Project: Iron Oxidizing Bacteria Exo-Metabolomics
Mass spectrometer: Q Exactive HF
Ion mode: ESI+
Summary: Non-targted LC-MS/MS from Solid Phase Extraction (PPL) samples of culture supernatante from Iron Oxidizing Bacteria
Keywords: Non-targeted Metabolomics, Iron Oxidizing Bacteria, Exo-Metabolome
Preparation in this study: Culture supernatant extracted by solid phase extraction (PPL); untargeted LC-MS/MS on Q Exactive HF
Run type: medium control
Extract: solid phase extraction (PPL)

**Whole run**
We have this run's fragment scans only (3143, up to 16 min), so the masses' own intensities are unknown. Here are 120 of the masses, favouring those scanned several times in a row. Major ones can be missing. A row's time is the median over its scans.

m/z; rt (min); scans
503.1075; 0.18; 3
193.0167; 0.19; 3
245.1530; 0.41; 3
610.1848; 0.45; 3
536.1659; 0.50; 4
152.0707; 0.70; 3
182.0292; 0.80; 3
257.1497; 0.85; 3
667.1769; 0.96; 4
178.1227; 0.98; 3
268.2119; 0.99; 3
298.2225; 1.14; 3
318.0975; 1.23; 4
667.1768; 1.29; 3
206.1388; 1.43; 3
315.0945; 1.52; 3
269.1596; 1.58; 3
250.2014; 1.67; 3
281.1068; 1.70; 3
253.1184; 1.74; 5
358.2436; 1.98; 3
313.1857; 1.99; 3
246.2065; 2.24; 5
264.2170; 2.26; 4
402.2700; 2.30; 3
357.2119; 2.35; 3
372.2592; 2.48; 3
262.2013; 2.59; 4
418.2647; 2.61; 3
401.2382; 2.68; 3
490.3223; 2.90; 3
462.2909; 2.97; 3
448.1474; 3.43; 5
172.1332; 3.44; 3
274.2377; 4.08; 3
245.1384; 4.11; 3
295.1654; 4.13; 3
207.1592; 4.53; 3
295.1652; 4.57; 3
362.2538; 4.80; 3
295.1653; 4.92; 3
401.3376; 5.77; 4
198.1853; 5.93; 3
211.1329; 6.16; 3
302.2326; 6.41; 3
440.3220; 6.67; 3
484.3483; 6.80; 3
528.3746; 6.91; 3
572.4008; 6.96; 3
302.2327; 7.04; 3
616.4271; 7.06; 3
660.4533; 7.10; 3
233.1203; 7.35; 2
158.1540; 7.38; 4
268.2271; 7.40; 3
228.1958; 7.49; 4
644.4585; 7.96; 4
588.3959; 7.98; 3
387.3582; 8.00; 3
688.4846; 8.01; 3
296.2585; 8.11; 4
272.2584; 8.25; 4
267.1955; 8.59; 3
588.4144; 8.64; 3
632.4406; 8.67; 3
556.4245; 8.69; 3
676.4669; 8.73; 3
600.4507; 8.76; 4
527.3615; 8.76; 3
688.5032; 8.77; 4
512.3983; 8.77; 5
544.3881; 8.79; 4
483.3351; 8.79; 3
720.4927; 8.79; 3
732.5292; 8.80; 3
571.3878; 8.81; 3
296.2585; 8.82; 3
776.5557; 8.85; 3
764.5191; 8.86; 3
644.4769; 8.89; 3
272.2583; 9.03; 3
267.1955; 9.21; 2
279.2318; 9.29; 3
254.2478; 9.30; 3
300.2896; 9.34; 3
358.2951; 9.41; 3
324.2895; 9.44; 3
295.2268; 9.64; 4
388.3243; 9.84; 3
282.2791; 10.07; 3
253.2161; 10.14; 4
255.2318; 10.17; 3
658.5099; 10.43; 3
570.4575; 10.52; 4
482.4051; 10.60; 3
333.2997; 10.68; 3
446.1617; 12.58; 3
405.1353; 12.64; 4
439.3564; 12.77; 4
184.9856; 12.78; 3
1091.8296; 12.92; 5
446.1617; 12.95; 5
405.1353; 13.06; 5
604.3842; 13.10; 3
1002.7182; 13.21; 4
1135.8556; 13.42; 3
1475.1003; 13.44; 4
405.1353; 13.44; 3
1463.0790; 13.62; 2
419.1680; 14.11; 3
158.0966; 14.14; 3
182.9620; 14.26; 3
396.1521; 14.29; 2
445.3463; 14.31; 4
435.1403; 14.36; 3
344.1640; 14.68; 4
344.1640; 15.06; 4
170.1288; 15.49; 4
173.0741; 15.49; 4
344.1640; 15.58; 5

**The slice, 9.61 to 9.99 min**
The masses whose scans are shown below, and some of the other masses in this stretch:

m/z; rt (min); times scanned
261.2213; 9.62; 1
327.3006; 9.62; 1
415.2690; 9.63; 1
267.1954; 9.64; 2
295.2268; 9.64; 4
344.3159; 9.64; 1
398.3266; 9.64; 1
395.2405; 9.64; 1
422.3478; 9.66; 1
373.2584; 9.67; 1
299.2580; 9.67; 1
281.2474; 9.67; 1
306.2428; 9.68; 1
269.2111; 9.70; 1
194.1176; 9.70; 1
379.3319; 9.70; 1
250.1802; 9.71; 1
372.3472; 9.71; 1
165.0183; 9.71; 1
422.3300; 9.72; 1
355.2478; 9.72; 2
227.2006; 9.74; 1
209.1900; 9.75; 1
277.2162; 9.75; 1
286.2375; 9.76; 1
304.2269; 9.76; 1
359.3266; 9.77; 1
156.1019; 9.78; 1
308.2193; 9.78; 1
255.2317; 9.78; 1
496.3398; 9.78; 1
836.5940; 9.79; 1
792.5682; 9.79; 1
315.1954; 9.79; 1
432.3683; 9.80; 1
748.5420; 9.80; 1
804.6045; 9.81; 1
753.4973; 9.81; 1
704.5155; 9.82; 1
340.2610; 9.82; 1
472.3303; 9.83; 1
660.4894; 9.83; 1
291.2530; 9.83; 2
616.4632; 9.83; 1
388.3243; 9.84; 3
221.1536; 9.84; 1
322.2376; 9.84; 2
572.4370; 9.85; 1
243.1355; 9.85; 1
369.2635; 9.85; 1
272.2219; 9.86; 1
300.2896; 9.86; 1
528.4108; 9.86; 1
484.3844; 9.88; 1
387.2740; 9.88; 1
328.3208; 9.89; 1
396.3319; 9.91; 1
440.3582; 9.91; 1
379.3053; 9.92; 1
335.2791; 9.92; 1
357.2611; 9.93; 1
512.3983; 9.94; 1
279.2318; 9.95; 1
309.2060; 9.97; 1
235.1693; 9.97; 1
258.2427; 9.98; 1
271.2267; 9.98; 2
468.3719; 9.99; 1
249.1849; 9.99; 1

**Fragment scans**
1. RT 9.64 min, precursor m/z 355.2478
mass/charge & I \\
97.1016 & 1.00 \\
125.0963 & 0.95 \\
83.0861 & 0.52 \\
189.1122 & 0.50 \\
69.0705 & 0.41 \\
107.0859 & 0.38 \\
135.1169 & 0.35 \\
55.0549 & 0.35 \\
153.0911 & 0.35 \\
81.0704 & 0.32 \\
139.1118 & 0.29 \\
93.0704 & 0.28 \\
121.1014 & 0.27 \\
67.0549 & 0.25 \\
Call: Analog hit: FA 18:2;O | [M+H]+ | delta +58.0055 | +C2H2O2. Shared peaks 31, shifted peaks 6. That gives C20H34O5 ([M+H]+). The formula is firmer than the structure.
Fragment ions: 55.0549 C4H7+; 67.0549 C5H7+; 69.0705 C5H9+; 81.0704 C6H9+; 83.0861 C6H11+; 93.0704 C7H9+; 97.1016 C7H13+; 107.0859 C8H11+; 121.1014 C9H13+; 125.0963 C8H13O+; 135.1169 C10H15+; 139.1118 C9H15O+; 153.0911 C9H13O2+; 189.1122 C9H17O4+ (loss of C11H18O)

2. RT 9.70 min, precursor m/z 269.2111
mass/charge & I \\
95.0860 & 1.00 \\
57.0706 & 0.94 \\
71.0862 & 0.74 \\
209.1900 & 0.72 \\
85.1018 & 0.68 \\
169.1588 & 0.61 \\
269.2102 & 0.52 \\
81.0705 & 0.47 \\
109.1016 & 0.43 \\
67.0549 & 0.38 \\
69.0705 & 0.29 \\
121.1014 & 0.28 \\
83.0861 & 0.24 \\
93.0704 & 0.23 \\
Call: Neutral losses: C2H4O2 to 209.1900. Low-mass fragments fit 121.1014 C9H13+, 109.1016 C8H13+, 95.0860 C7H11+, 93.0704 C7H9+, 85.1018 C6H13+, 83.0861 C6H11+, 81.0705 C6H9+, 71.0862 C5H11+, 69.0705 C5H9+, 67.0549 C5H7+.

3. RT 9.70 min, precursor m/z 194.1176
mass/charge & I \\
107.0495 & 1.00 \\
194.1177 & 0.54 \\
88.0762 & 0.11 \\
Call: Ion formula C11H16NO2+; adduct and structure open. (p = 0.99).
Fragment ions: 88.0762 C4H10NO+ (loss of C7H6O); 107.0495 C7H7O+ (loss of C4H9NO); 194.1177 precursor

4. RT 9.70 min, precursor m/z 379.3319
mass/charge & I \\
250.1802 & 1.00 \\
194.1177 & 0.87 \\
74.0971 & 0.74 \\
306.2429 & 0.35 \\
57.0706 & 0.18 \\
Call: C23H43N2O2+; most likely C23H39NO2 as [M+NH4]+. No structure assigned. (p = 0.80). Likely class: Benzene and substituted derivatives.
Fragment ions: 57.0706 C4H9+; 74.0971 C4H12N+; 194.1177 C11H16NO2+ (loss of C12H27N); 250.1802 C15H24NO2+ (loss of C8H19N); 306.2429 C19H32NO2+ (loss of C4H11N)

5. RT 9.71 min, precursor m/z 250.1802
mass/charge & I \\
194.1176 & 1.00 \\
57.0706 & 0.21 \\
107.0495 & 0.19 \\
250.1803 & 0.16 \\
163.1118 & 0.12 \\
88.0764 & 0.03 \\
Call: C15H24NO2+; most likely C15H23NO2 as [M+H]+. No structure assigned. (p = 0.99). Likely class: Benzene and substituted derivatives.
Fragment ions: 57.0706 C4H9+ (loss of C11H15NO2); 107.0495 C7H7O+ (loss of C8H17NO); 163.1118 C11H15O+ (loss of C4H9NO); 194.1176 C11H16NO2+ (loss of C4H8); 250.1803 precursor

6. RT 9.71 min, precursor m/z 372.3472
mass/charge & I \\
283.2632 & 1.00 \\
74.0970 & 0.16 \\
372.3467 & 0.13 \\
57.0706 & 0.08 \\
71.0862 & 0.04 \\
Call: [M]+ of C22H46NO3; probably 2-hexadecanoyloxyethyl-(2-hydroxyethyl)-dimethylazanium, CCCCCCCCCCCCCCCC(=O)OCC[N+](C)(C)CCO or a near isomer. (p = 0.71).
Fragment ions: 57.0706 C4H9+; 71.0862 C5H11+; 74.0970 C4H12N+; 283.2632 C18H35O2+ (loss of C4H11NO); 372.3467 precursor

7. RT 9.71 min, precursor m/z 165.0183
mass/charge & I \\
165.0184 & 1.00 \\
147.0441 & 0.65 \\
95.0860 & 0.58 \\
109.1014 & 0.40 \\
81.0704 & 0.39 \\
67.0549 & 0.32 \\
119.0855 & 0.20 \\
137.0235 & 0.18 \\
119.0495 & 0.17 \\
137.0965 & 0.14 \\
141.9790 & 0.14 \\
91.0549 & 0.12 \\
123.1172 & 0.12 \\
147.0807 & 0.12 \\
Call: Neutral losses: CO to 137.0235. Low-mass fragments fit 137.0235 C7H5O3+.

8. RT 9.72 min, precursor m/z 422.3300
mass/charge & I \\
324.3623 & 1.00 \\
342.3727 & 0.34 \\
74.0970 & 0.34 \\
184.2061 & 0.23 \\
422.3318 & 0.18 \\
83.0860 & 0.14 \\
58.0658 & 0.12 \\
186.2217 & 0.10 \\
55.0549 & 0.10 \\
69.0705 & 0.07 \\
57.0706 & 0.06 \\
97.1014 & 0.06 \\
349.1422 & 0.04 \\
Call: Low-mass fragments fit 97.1014 C7H13+, 83.0860 C6H11+, 74.0970 C4H12N+, 69.0705 C5H9+, 58.0658 C3H8N+.

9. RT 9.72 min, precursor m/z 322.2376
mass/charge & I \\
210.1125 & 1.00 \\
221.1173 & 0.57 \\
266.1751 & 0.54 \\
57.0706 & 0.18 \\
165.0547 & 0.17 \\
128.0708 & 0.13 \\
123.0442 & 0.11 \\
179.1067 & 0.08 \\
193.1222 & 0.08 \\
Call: Ion formula C19H32NO3+; adduct and structure open. (p = 0.96).
Fragment ions: 57.0706 C4H9+; 123.0442 C7H7O2+ (loss of C12H25NO); 128.0708 C6H10NO2+ (loss of C13H22O); 165.0547 C9H9O3+ (loss of C10H23N); 179.1067 C11H15O2+ (loss of C8H17NO); 193.1222 C12H17O2+ (loss of C7H15NO); 210.1125 C11H16NO3+ (loss of C8H16); 221.1173 C13H17O3+ (loss of C6H15N); 266.1751 C15H24NO3+ (loss of C4H8)

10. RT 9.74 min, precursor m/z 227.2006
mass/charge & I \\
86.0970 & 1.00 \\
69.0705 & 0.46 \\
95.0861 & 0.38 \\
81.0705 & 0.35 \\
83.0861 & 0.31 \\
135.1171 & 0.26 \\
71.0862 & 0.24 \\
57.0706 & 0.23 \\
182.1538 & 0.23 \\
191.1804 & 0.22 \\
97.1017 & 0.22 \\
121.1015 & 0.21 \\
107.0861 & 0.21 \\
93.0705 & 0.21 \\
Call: Neutral losses: 2 H2O to 191.1804. Low-mass fragments fit 97.1017 C7H13+, 95.0861 C7H11+, 83.0861 C6H11+, 81.0705 C6H9+, 71.0862 C5H11+, 69.0705 C5H9+.

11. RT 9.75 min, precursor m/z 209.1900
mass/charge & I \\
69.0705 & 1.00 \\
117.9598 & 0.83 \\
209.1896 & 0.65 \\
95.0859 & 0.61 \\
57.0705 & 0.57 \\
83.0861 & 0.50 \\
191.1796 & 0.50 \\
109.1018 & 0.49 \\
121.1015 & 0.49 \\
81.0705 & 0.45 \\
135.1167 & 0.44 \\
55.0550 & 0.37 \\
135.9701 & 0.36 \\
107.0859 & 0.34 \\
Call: Ion formula C14H25O+; adduct and structure open. (p = 1.00).
Fragment ions: 55.0550 C4H7+ (loss of C10H18O); 57.0705 C4H9+ (loss of C10H16O); 69.0705 C5H9+ (loss of C9H16O); 81.0705 C6H9+ (loss of C8H16O); 83.0861 C6H11+ (loss of C8H14O); 95.0859 C7H11+ (loss of C7H14O); 107.0859 C8H11+ (loss of C6H14O); 109.1018 C8H13+ (loss of C6H12O); 121.1015 C9H13+ (loss of C5H12O); 135.1167 C10H15+ (loss of C4H10O); 191.1796 C14H23+ (loss of H2O); 209.1896 precursor

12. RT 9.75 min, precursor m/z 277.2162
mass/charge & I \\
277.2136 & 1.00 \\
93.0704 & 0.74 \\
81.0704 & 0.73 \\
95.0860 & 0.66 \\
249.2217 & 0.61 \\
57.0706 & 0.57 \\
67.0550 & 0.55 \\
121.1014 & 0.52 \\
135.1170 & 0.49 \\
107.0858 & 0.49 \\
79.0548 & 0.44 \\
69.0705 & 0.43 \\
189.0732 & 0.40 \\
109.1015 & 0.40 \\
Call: Ion formula C18H29O2+; adduct and structure open. (p = 1.00).
Fragment ions: 57.0706 C4H9+; 67.0550 C5H7+; 69.0705 C5H9+; 79.0548 C6H7+ (loss of C12H22O2); 81.0704 C6H9+ (loss of C12H20O2); 93.0704 C7H9+ (loss of C11H20O2); 95.0860 C7H11+ (loss of C11H18O2); 107.0858 C8H11+ (loss of C10H18O2); 109.1015 C8H13+ (loss of C10H16O2); 121.1014 C9H13+ (loss of C9H16O2); 135.1170 C10H15+ (loss of C8H14O2); 249.2217 C17H29O+ (loss of CO)

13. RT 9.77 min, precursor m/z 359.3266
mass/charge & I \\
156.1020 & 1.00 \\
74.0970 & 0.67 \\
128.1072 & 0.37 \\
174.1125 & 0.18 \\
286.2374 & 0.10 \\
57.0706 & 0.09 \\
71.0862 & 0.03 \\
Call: Ion formula probably C20H43N2O3+. This ion alone may not settle the call. (p = 0.68).
Fragment ions: 57.0706 C4H9+; 74.0970 C4H12N+; 128.1072 C7H14NO+; 156.1020 C8H14NO2+; 174.1125 C8H16NO3+ (loss of C12H27N)

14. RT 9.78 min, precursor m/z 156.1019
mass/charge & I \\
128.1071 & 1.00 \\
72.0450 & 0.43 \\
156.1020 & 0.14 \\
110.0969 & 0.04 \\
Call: Ion formula C8H14NO2+; adduct and structure open. (p = 1.00).
Fragment ions: 72.0450 C3H6NO+ (loss of C5H8O); 128.1071 C7H14NO+ (loss of CO); 156.1020 precursor

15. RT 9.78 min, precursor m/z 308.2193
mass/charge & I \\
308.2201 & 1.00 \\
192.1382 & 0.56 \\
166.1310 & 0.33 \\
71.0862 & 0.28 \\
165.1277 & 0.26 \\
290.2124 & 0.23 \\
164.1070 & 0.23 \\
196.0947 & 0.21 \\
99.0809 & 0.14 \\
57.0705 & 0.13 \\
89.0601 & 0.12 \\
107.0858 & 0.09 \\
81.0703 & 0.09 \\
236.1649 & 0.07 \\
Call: Ion formula C16H31NNaO3+; adduct and structure open. This ion alone may not settle the call. (p = 0.94).
Fragment ions: 57.0705 C4H9+; 71.0862 C5H11+; 81.0703 C6H9+; 99.0809 C6H11O+; 107.0858 C8H11+; 164.1070 C10H14NO+; 165.1277 C11H17O+; 196.0947 C8H15NNaO3+ (loss of C8H16); 308.2201 precursor

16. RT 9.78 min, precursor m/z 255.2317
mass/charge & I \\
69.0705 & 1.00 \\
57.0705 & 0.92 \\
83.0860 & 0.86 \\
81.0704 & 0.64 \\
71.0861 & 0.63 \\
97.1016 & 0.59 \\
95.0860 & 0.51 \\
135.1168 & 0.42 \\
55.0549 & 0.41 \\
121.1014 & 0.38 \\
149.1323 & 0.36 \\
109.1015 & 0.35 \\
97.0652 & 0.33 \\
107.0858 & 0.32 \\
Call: Ion formula C16H31O2+; adduct and structure open. (p = 1.00). Likely class: Fatty Acyls.
Fragment ions: 55.0549 C4H7+; 57.0705 C4H9+ (loss of C12H22O2); 69.0705 C5H9+ (loss of C11H22O2); 71.0861 C5H11+ (loss of C11H20O2); 81.0704 C6H9+ (loss of C10H22O2); 83.0860 C6H11+ (loss of C10H20O2); 95.0860 C7H11+ (loss of C9H20O2); 97.0652 C6H9O+ (loss of C10H22O); 97.1016 C7H13+ (loss of C9H18O2); 107.0858 C8H11+; 109.1015 C8H13+ (loss of C8H18O2); 121.1014 C9H13+; 135.1168 C10H15+

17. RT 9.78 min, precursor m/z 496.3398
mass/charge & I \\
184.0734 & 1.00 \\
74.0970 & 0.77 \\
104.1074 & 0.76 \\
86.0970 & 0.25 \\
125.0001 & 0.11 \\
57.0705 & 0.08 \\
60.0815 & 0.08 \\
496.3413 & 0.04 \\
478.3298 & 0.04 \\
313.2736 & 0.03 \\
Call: lysophosphatidylcholine; LPC 16:0; C24H50NO7P; [M+H]+. Branching and the place of the chain on the backbone are not determined.
Fragment ions: 57.0705 C4H9+; 60.0815 C3H10N+; 74.0970 C4H12N+; 86.0970 C5H12N+; 104.1074 C5H14NO+; 125.0001 C2H6O4P+; 184.0734 C5H15NO4P+; 478.3298 C24H49NO6P+ (loss of H2O); 496.3413 precursor

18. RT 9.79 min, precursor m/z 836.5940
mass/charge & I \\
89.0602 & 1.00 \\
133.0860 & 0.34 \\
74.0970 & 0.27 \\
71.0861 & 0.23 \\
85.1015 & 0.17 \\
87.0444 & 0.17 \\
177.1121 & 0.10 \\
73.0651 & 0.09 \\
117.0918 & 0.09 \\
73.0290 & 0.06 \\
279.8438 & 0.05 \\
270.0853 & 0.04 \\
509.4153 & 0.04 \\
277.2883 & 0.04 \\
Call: Ion formula C40H86NO16+; adduct and structure open. (p = 0.93). Likely class: Organooxygen compounds.
Fragment ions: 71.0861 C5H11+; 73.0290 C3H5O2+; 73.0651 C4H9O+; 85.1015 C6H13+; 87.0444 C4H7O2+; 89.0602 C4H9O2+; 117.0918 C6H13O2+; 133.0860 C6H13O3+; 177.1121 C8H17O4+

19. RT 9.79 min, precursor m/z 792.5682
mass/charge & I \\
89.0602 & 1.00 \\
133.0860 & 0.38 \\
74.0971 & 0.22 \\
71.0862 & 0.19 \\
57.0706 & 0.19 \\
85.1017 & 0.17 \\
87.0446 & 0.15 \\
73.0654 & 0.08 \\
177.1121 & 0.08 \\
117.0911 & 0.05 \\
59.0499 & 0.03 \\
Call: Ion formula C38H82NO15+; adduct and structure open. (p = 0.95). Likely class: Organooxygen compounds.
Fragment ions: 57.0706 C4H9+; 71.0862 C5H11+; 73.0654 C4H9O+; 85.1017 C6H13+; 87.0446 C4H7O2+; 89.0602 C4H9O2+; 117.0911 C6H13O2+; 133.0860 C6H13O3+; 177.1121 C8H17O4+

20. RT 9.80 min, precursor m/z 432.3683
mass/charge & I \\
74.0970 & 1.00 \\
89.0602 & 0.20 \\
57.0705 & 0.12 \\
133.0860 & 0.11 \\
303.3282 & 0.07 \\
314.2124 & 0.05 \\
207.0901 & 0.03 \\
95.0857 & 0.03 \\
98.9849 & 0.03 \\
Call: Ion formula probably C24H50NO5+. (p = 0.71).
Fragment ions: 57.0705 C4H9+; 74.0970 C4H12N+

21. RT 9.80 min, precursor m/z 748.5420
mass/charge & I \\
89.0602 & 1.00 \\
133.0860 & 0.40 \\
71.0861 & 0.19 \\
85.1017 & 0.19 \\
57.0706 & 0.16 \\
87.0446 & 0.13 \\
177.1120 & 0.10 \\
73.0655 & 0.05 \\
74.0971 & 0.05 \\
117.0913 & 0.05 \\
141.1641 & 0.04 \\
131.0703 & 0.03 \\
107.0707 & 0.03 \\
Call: [M+NH4]+ of C36H74O14; a weak lead is CCCCCCCCCCOCCOCCOCCOCCOCCOCCOCCOCCOCCOCCOCCOCCOCCO or something close to it. (p = 0.61). Likely class: Organooxygen compounds.
Fragment ions: 57.0706 C4H9+; 71.0861 C5H11+; 73.0655 C4H9O+; 85.1017 C6H13+; 87.0446 C4H7O2+; 89.0602 C4H9O2+; 117.0913 C6H13O2+; 133.0860 C6H13O3+; 177.1120 C8H17O4+

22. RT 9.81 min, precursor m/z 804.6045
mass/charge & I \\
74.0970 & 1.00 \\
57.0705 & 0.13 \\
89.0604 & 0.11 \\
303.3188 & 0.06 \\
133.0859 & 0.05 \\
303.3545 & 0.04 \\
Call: Low-mass fragments fit 133.0859 C6H13O3+, 89.0604 C4H9O2+, 74.0970 C4H12N+, 57.0705 C4H9+.

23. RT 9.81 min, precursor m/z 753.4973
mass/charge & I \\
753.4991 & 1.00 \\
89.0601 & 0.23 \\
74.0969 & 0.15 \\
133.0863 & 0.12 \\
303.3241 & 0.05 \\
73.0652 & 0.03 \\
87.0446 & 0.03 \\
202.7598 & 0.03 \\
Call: Elutes with scan 21, and the two masses fit one molecule, C36H74O14, as [M+NH4]+ there and [M+Na]+ here. [M+Na]+ of C36H74O14; a weak lead is CCCCCCCCCCOCCOCCOCCOCCOCCOCCOCCOCCOCCOCCOCCOCCOCCO or something close to it. (p = 0.55). Likely class: Organooxygen compounds. This ion alone may not settle the call.
Fragment ions: 73.0652 C4H9O+; 87.0446 C4H7O2+; 89.0601 C4H9O2+; 133.0863 C6H13O3+; 753.4991 precursor

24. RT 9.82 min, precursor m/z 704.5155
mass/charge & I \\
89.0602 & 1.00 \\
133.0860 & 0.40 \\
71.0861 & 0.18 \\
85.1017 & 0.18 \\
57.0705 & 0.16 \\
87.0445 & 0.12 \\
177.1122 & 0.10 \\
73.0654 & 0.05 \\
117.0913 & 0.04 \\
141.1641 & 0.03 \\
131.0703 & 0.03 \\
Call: [M+NH4]+ of C34H70O13; a weak lead is CCCCCCCCCCOCCOCCOCCOCCOCCOCCOCCOCCOCCOCCOCCOCCO or something close to it. (p = 0.58). Likely class: Organooxygen compounds.
Fragment ions: 57.0705 C4H9+; 71.0861 C5H11+; 73.0654 C4H9O+; 85.1017 C6H13+; 87.0445 C4H7O2+; 89.0602 C4H9O2+; 133.0860 C6H13O3+; 177.1122 C8H17O4+

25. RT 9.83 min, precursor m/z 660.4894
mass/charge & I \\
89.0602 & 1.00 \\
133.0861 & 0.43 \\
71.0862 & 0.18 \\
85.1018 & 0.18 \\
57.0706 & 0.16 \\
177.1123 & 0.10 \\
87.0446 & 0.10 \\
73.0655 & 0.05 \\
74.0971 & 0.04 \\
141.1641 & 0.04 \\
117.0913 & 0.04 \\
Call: [M+NH4]+ of C32H66O12; a weak lead is CCCCCCCCCCOCCOCCOCCOCCOCCOCCOCCOCCOCCOCCOCCO or something close to it. (p = 0.61). Likely class: Organooxygen compounds.
Fragment ions: 57.0706 C4H9+; 71.0862 C5H11+; 73.0655 C4H9O+; 85.1018 C6H13+; 87.0446 C4H7O2+; 89.0602 C4H9O2+; 133.0861 C6H13O3+; 177.1123 C8H17O4+

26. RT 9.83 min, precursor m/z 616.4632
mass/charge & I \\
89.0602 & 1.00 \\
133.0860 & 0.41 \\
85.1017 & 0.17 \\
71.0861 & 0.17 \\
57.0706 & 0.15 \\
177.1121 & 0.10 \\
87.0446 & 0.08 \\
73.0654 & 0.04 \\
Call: C30H66NO11+; most likely C30H62O11 as [M+NH4]+. No structure assigned. (p = 0.99). Likely class: Organooxygen compounds.
Ranked candidates for C30H62O11 [M+NH4]+: CCCCCCCCCCOCCOCCOCCOCCOCCOCCOCCOCCOCCOCCO, p=46%; none of these, p=54%
Fragment ions: 57.0706 C4H9+; 71.0861 C5H11+; 73.0654 C4H9O+; 85.1017 C6H13+; 87.0446 C4H7O2+; 89.0602 C4H9O2+; 133.0860 C6H13O3+; 177.1121 C8H17O4+

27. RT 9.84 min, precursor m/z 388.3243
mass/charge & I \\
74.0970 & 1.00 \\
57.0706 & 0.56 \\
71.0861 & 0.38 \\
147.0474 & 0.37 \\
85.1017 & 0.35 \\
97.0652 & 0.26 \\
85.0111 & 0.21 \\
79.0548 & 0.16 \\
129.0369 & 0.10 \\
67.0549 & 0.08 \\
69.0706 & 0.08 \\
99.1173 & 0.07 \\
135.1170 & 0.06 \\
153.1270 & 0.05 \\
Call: Tentative formulas, best first: C22H46NO2S+ 0.20. Low-mass fragments fit 135.1170 C10H15+, 99.1173 C7H15+, 97.0652 C6H9O+, 85.1017 C6H13+, 79.0548 C6H7+, 74.0970 C4H12N+, 71.0861 C5H11+, 69.0706 C5H9+, 67.0549 C5H7+, 57.0706 C4H9+.

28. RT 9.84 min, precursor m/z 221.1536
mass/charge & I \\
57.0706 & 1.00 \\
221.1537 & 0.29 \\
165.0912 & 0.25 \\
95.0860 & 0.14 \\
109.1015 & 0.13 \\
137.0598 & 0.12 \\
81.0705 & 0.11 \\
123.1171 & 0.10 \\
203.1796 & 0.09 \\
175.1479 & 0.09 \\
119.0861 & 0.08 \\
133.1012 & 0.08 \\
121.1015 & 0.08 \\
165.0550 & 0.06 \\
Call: [M+H]+ of C14H20O2; best candidate, uncertain: 2,6-Di-tert-butyl-1,4-benzoquinone, CC(C)(C)C1=CC(=O)C=C(C(C)(C)C)C1=O. (p = 0.58).
Ranked candidates for C14H20O2 [M+H]+: 2,6-Di-tert-butyl-1,4-benzoquinone, CC(C)(C)C1=CC(=O)C=C(C(C)(C)C)C1=O, p=58%; CC(C)(C)C1=CC(=O)C(C(C)(C)C)=CC1=O, p=13%; 3,5-Di-tert-butyl-o-benzoquinone, CC(C)(C)C1=CC(=O)C(=O)C(C(C)(C)C)=C1, p=5%; none of these, p=24%
Fragment ions: 57.0706 C4H9+ (loss of C10H12O2); 81.0705 C6H9+ (loss of C8H12O2); 95.0860 C7H11+ (loss of C7H10O2); 109.1015 C8H13+ (loss of C6H8O2); 119.0861 C9H11+ (loss of C5H10O2); 121.1015 C9H13+ (loss of C5H8O2); 123.1171 C9H15+ (loss of C5H6O2); 133.1012 C10H13+ (loss of C4H8O2); 137.0598 C8H9O2+ (loss of C6H12); 165.0912 C10H13O2+ (loss of C4H8); 175.1479 C13H19+ (loss of CH2O2); 221.1537 precursor

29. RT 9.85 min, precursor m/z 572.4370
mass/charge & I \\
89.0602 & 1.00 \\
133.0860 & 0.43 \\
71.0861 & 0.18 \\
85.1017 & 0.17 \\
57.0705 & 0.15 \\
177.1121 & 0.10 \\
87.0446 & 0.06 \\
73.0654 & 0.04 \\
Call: [M+NH4]+ of C28H58O10; a weak lead is CCCCCCCCCCOCCOCCOCCOCCOCCOCCOCCOCCOCCO or something close to it. (p = 0.54). Likely class: Organooxygen compounds.
Fragment ions: 57.0705 C4H9+; 71.0861 C5H11+; 85.1017 C6H13+; 87.0446 C4H7O2+; 89.0602 C4H9O2+; 133.0860 C6H13O3+; 177.1121 C8H17O4+

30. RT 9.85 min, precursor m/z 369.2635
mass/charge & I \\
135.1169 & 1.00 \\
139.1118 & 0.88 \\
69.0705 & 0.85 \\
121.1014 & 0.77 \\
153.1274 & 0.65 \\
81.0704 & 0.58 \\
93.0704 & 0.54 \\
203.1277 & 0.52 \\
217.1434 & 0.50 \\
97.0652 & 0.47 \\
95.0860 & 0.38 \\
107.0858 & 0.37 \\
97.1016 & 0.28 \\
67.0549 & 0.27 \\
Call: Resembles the [M+H-H2O]+ spectrum of MG 16:1 (m/z 311.2581); the precursor differs by +C2H2O2. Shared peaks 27, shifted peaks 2. That gives C21H37O5+. The link is tentative.
Fragment ions: 67.0549 C5H7+; 69.0705 C5H9+; 81.0704 C6H9+; 93.0704 C7H9+; 95.0860 C7H11+; 97.0652 C6H9O+; 97.1016 C7H13+; 107.0858 C8H11+; 121.1014 C9H13+; 135.1169 C10H15+; 139.1118 C9H15O+; 153.1274 C10H17O+

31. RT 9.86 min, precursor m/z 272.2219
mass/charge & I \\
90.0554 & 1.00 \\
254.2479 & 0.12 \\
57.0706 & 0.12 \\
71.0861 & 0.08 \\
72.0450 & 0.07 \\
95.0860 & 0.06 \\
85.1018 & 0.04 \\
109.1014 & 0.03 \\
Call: C15H30NO3+; most likely C15H29NO3 as [M+H]+. No structure assigned. (p = 0.96). Likely class: Carboxylic acids and derivatives.
Fragment ions: 57.0706 C4H9+; 71.0861 C5H11+; 72.0450 C3H6NO+; 85.1018 C6H13+ (loss of C9H17NO3); 90.0554 C3H8NO2+ (loss of C12H22O); 95.0860 C7H11+ (loss of C8H19NO3)

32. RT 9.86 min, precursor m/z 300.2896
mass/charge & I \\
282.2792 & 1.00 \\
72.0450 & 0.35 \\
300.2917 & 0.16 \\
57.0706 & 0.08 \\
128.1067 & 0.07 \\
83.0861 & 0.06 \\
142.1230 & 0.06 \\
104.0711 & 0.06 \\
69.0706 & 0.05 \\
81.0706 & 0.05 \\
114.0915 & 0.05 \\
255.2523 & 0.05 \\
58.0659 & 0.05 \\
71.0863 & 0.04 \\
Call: C18H38NO2+; most likely C18H37NO2 as [M+H]+. No structure assigned. (p = 0.84).
Fragment ions: 57.0706 C4H9+; 58.0659 C3H8N+; 69.0706 C5H9+; 71.0863 C5H11+; 72.0450 C3H6NO+; 81.0706 C6H9+; 83.0861 C6H11+; 104.0711 C4H10NO2+ (loss of C14H28); 114.0915 C6H12NO+ (loss of C12H26O); 128.1067 C7H14NO+ (loss of C11H24O); 142.1230 C8H16NO+ (loss of C10H22O); 282.2792 C18H36NO+ (loss of H2O); 300.2917 precursor

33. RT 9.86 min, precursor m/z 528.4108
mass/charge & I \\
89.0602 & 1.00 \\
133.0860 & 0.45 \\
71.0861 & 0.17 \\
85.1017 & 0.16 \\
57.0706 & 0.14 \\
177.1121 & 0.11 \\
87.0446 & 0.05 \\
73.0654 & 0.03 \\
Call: [M+NH4]+ of C26H54O9; probably CCCCCCCCCCOCCOCCOCCOCCOCCOCCOCCOCCO or a near isomer. (p = 0.71). Likely class: Organooxygen compounds.
Fragment ions: 57.0706 C4H9+; 71.0861 C5H11+; 85.1017 C6H13+; 87.0446 C4H7O2+; 89.0602 C4H9O2+; 133.0860 C6H13O3+; 177.1121 C8H17O4+

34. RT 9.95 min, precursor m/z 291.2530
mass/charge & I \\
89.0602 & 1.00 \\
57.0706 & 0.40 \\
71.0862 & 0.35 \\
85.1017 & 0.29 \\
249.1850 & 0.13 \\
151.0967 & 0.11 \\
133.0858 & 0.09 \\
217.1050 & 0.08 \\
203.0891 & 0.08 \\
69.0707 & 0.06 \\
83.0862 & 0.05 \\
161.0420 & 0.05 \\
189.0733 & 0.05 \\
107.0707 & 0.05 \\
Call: [M+H]+ of C16H34O4; a weak lead is 2-[2-(2-decoxyethoxy)ethoxy]ethanol, CCCCCCCCCCOCCOCCOCCO or something close to it. (p = 0.51). Likely class: Organooxygen compounds.
Fragment ions: 57.0706 C4H9+; 69.0707 C5H9+; 71.0862 C5H11+; 83.0862 C6H11+; 85.1017 C6H13+; 107.0707 C4H11O3+ (loss of C12H24O); 151.0967 C6H15O4+ (loss of C10H20)

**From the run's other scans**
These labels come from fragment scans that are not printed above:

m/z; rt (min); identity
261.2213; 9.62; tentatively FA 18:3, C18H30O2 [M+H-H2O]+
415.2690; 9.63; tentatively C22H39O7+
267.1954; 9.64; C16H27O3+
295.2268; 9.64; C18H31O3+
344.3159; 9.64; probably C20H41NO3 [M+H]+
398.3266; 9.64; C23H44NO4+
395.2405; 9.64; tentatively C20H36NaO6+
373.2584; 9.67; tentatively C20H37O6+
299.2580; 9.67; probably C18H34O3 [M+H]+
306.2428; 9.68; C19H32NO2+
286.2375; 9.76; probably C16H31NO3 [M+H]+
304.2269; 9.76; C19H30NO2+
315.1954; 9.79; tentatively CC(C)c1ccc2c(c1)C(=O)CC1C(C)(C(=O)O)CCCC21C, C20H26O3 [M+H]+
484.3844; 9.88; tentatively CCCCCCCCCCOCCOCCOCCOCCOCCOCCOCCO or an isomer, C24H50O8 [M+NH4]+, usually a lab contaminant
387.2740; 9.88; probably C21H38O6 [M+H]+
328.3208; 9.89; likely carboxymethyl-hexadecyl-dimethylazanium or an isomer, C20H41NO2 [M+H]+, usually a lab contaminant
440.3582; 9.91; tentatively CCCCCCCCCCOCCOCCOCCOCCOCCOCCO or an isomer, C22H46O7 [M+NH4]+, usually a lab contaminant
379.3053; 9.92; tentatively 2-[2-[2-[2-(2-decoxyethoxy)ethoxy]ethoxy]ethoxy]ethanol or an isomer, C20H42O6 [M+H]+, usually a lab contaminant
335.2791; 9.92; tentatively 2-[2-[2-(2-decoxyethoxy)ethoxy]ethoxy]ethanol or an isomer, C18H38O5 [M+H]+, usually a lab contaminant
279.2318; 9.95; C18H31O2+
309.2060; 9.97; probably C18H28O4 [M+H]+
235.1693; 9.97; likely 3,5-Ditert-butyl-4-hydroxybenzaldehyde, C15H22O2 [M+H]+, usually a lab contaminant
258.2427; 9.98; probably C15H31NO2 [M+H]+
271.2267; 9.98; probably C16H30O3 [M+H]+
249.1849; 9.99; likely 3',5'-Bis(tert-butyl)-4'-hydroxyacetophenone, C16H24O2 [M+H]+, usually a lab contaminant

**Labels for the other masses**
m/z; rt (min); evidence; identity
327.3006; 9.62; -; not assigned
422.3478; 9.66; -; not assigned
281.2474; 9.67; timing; probably [M+H-H2O]+ of the molecule that gives 299.2580 (C18H34O3)
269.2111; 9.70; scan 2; not assigned
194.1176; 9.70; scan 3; C11H16NO2+
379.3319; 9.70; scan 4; probably C23H39NO2 [M+NH4]+
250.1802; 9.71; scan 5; probably C15H23NO2 [M+H]+
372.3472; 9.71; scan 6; likely 2-hexadecanoyloxyethyl-(2-hydroxyethyl)-dimethylazanium or an isomer, C22H46NO3 [M]+
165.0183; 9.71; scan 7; not assigned
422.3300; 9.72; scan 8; not assigned
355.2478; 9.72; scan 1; probably C20H34O5 [M+H]+
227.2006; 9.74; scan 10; not assigned
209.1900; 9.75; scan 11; C14H25O+
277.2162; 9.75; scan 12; C18H29O2+
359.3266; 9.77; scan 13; tentatively C20H43N2O3+
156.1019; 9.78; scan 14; C8H14NO2+
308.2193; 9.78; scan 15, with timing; probably [M+Na]+ of the molecule that gives 286.2375 (C16H31NO3)
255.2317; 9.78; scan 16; C16H31O2+
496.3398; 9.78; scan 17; LPC 16:0, C24H50NO7P [M+H]+
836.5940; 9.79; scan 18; C40H86NO16+
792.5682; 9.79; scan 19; C38H82NO15+
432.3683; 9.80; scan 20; tentatively C24H50NO5+
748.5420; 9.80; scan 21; tentatively CCCCCCCCCCOCCOCCOCCOCCOCCOCCOCCOCCOCCOCCOCCOCCOCCO or an isomer, C36H74O14 [M+NH4]+, usually a lab contaminant
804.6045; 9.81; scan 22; not assigned
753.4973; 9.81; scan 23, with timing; probably [M+Na]+ of the molecule that gives 748.5420 (C36H74O14), usually a lab contaminant
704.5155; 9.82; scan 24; tentatively CCCCCCCCCCOCCOCCOCCOCCOCCOCCOCCOCCOCCOCCOCCOCCO or an isomer, C34H70O13 [M+NH4]+, usually a lab contaminant
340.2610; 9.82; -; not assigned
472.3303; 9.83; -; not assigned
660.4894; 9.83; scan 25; tentatively CCCCCCCCCCOCCOCCOCCOCCOCCOCCOCCOCCOCCOCCOCCO or an isomer, C32H66O12 [M+NH4]+, usually a lab contaminant
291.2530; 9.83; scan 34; tentatively 2-[2-(2-decoxyethoxy)ethoxy]ethanol or an isomer, C16H34O4 [M+H]+, usually a lab contaminant
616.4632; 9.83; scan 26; probably C30H62O11 [M+NH4]+
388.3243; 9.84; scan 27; not assigned
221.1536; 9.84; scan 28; tentatively 2,6-Di-tert-butyl-1,4-benzoquinone, C14H20O2 [M+H]+, usually a lab contaminant
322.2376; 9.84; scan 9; C19H32NO3+
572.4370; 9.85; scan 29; tentatively CCCCCCCCCCOCCOCCOCCOCCOCCOCCOCCOCCOCCO or an isomer, C28H58O10 [M+NH4]+, usually a lab contaminant
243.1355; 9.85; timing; probably [M+Na]+ of the molecule that gives 221.1536 (tentatively 2,6-Di-tert-butyl-1,4-benzoquinone), usually a lab contaminant
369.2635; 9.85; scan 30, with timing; probably [M+H-H2O]+ of the molecule that gives 387.2740 (C21H38O6)
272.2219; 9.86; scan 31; probably C15H29NO3 [M+H]+
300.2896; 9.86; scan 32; probably C18H37NO2 [M+H]+
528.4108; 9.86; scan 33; likely CCCCCCCCCCOCCOCCOCCOCCOCCOCCOCCOCCO or an isomer, C26H54O9 [M+NH4]+, usually a lab contaminant
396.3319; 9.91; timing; probably [M+NH4]+ of the molecule that gives 379.3053 (C20H42O6), usually a lab contaminant
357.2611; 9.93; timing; probably [M+Na]+ of the molecule that gives 335.2791 (C18H38O5), usually a lab contaminant
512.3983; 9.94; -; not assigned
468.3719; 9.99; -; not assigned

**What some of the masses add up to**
- At 9.67 min, 2 masses probably come from one molecule, C18H34O3: 299.2580 [M+H]+ and 281.2474 [M+H-H2O]+.
- At 9.76 min, 2 masses probably come from one molecule, C16H31NO3: 286.2375 [M+H]+ and 308.2193 [M+Na]+.
- At 9.80 min, 2 masses probably come from one molecule, tentatively CCCCCCCCCCOCCOCCOCCOCCOCCOCCOCCOCCOCCOCCOCCOCCOCCO or an isomer (C36H74O14), usually a lab contaminant: 748.5420 [M+NH4]+ and 753.4973 [M+Na]+.
- At 9.84 min, 2 masses probably come from one molecule, tentatively 2,6-Di-tert-butyl-1,4-benzoquinone (C14H20O2), usually a lab contaminant: 221.1536 [M+H]+ and 243.1355 [M+Na]+.
- At 9.88 min, 2 masses probably come from one molecule, C21H38O6: 387.2740 [M+H]+ and 369.2635 [M+H-H2O]+.
- At 9.92 min, 2 masses probably come from one molecule, tentatively 2-[2-[2-[2-(2-decoxyethoxy)ethoxy]ethoxy]ethoxy]ethanol or an isomer (C20H42O6), usually a lab contaminant: 379.3053 [M+H]+ and 396.3319 [M+NH4]+.
- At 9.92 min, 2 masses probably come from one molecule, tentatively 2-[2-[2-(2-decoxyethoxy)ethoxy]ethoxy]ethanol or an isomer (C18H38O5), usually a lab contaminant: 335.2791 [M+H]+ and 357.2611 [M+Na]+.